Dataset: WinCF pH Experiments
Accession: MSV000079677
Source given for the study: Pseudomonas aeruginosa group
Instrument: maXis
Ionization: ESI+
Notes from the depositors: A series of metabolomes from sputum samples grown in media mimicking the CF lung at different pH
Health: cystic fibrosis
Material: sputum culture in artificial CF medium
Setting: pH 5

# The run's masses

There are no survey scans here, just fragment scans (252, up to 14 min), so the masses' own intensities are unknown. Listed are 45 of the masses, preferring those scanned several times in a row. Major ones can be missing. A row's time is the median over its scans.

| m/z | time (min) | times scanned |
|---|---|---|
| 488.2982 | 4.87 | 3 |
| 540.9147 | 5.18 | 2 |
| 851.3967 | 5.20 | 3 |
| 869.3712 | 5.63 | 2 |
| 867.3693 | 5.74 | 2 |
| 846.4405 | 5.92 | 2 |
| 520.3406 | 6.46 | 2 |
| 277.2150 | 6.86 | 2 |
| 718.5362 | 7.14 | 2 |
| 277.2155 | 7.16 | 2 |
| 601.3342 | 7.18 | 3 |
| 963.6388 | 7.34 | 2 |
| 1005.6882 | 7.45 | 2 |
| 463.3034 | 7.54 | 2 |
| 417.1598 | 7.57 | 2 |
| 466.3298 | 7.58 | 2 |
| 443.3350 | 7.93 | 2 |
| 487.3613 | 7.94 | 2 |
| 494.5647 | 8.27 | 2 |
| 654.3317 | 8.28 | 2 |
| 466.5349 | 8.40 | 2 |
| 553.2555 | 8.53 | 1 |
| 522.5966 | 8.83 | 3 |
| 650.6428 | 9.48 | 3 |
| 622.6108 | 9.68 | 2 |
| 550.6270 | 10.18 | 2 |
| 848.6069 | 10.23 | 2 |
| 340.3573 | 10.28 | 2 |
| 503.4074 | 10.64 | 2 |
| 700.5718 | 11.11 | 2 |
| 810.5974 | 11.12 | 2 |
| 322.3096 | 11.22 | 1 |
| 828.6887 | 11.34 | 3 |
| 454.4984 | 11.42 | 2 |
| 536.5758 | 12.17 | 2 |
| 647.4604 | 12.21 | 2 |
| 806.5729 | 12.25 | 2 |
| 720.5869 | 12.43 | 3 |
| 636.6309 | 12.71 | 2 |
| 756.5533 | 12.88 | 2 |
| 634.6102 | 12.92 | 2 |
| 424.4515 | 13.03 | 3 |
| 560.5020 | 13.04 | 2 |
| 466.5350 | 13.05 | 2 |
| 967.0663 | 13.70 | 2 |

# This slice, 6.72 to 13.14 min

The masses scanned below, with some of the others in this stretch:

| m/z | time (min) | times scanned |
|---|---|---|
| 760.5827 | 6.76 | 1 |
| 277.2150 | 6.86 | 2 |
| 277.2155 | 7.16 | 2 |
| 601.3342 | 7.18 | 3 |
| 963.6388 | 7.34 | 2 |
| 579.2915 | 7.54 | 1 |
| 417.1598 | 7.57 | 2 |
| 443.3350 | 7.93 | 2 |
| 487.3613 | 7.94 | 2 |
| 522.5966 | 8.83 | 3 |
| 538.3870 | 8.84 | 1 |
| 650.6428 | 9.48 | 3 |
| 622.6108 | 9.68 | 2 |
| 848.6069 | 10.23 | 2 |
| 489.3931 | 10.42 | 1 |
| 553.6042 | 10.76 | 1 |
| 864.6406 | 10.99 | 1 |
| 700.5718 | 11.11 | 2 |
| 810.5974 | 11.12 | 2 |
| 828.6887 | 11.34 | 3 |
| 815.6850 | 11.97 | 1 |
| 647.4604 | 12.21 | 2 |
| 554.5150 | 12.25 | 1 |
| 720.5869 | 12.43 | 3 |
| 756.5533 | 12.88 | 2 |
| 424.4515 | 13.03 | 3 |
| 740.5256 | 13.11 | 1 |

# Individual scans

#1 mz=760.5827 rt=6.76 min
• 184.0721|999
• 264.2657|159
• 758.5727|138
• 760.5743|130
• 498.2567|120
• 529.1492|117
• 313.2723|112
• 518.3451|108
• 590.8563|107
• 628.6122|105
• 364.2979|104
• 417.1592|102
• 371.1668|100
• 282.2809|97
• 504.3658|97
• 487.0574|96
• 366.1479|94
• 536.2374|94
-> [M+H]+ of PC 34:1, C42H82NO8P. Estimated probability 1.00.
Peaks: 313.2723 = C19H37O3+

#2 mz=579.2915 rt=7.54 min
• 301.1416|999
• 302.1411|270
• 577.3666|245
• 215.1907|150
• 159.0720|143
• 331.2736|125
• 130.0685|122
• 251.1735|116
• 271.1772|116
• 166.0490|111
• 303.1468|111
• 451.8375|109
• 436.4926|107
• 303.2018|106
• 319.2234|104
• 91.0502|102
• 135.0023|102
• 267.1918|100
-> Tentative composition C32H44NaO8+. A better scan would help confirm this. Some main peaks are unassigned, so the spectrum may be mixed.

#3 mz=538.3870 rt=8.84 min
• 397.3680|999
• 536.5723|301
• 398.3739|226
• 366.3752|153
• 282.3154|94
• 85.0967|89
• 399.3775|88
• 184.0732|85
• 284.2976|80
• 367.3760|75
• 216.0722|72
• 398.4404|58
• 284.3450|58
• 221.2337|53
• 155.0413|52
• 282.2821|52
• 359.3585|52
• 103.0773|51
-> The ion is C27H57NO7P+. Estimated probability 0.96. Class: Glycerophospholipids.
Peaks: 282.3154 = C19H40N+; 397.3680 = C25H49O3+

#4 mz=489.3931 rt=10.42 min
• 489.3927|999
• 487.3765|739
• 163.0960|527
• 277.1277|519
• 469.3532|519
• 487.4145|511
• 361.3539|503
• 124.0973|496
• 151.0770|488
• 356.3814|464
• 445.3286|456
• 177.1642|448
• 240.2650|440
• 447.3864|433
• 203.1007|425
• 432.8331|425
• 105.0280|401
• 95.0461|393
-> Tentative composition C31H53O4+. Some main peaks are unassigned, so the spectrum may be mixed.

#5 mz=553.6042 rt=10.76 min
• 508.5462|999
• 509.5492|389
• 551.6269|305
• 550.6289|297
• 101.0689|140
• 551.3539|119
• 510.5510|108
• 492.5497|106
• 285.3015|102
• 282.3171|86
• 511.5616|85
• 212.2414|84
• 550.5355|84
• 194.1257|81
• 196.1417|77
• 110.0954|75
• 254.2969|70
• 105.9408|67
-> Losses from the precursor: C2H7N to 508.5462.

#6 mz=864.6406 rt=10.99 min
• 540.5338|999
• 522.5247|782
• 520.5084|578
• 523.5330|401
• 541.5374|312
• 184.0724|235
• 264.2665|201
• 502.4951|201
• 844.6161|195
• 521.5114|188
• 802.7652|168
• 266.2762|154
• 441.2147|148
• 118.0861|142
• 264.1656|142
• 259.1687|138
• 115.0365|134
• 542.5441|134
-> Likely formula C46H89NO13 ([M+H]+, ion C46H90NO13+). Estimated probability 0.91. Class: Sphingolipids.
Peaks: 118.0861 = C5H12NO2+; 259.1687 = C17H23O2+; 264.2665 = C18H34N+; 502.4951 = C34H64NO+; 520.5084 = C34H66NO2+; 522.5247 = C34H68NO2+; 540.5338 = C34H70NO3+; 542.5441 = C38H70O+•

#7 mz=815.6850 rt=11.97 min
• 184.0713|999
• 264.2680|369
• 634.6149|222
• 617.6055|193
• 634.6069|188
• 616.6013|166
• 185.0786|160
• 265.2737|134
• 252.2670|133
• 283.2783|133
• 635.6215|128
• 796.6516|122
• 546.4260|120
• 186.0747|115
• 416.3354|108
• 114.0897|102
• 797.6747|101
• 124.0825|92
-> Losses from the precursor: H2O to 797.6747, C6H12O6 to 635.6215.

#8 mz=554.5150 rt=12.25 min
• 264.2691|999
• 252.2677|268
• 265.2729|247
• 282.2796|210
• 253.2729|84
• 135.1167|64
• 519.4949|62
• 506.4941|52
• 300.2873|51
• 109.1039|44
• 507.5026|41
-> Likely formula C34H67NO4 ([M+H]+, ion C34H68NO4+). Estimated probability 0.96.
Peaks: 135.1167 = C10H15+; 252.2677 = C17H34N+; 264.2691 = C18H34N+; 282.2796 = C18H36NO+; 506.4941 = C33H64NO2+ (CH4O2 lost)

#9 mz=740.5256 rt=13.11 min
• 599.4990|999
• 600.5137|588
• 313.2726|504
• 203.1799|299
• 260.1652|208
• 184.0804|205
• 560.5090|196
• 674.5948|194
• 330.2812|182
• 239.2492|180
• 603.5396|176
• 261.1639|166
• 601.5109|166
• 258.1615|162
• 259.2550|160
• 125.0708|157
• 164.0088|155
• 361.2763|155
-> phosphatidylethanolamine; PE 36:4; C41H74NO8P; [M+H]+.
Peaks: 203.1799 = C15H23+; 260.1652 = C16H22NO2+; 261.1639 = C20H21+; 313.2726 = C19H37O3+; 361.2763 = C26H35N+•; 599.4990 = C39H67O4+; 600.5137 = C35H71NO4P+

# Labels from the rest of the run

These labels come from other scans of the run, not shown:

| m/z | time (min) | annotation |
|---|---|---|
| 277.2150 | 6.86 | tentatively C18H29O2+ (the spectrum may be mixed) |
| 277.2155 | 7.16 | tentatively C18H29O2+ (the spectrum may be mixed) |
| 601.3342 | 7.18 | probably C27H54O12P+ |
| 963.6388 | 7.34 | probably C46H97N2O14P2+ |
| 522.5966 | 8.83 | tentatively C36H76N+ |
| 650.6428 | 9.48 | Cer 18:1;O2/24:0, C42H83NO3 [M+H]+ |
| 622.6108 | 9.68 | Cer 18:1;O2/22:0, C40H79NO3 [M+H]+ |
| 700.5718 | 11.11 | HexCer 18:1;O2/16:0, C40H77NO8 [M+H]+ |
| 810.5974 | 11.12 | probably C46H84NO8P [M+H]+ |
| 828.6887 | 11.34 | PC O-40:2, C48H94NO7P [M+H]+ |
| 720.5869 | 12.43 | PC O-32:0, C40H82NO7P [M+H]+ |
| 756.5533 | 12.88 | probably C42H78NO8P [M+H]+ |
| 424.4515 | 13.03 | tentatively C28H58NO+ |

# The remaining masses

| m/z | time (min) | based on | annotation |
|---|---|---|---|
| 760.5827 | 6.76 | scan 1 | PC 34:1, C42H82NO8P [M+H]+ |
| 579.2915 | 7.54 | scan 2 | tentatively C32H44NaO8+ (the spectrum may be mixed) |
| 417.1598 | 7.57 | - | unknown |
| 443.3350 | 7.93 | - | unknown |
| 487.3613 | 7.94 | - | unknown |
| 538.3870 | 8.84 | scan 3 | C27H57NO7P+ |
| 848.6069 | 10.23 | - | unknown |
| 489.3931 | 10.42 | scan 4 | tentatively C31H53O4+ (the spectrum may be mixed) |
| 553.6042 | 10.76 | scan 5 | unknown |
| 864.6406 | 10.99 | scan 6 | probably C46H89NO13 [M+H]+ |
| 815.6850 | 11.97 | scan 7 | unknown |
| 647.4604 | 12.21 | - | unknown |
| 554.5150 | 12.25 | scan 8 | probably C34H67NO4 [M+H]+ |
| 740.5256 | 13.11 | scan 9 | PE 36:4, C41H74NO8P [M+H]+ |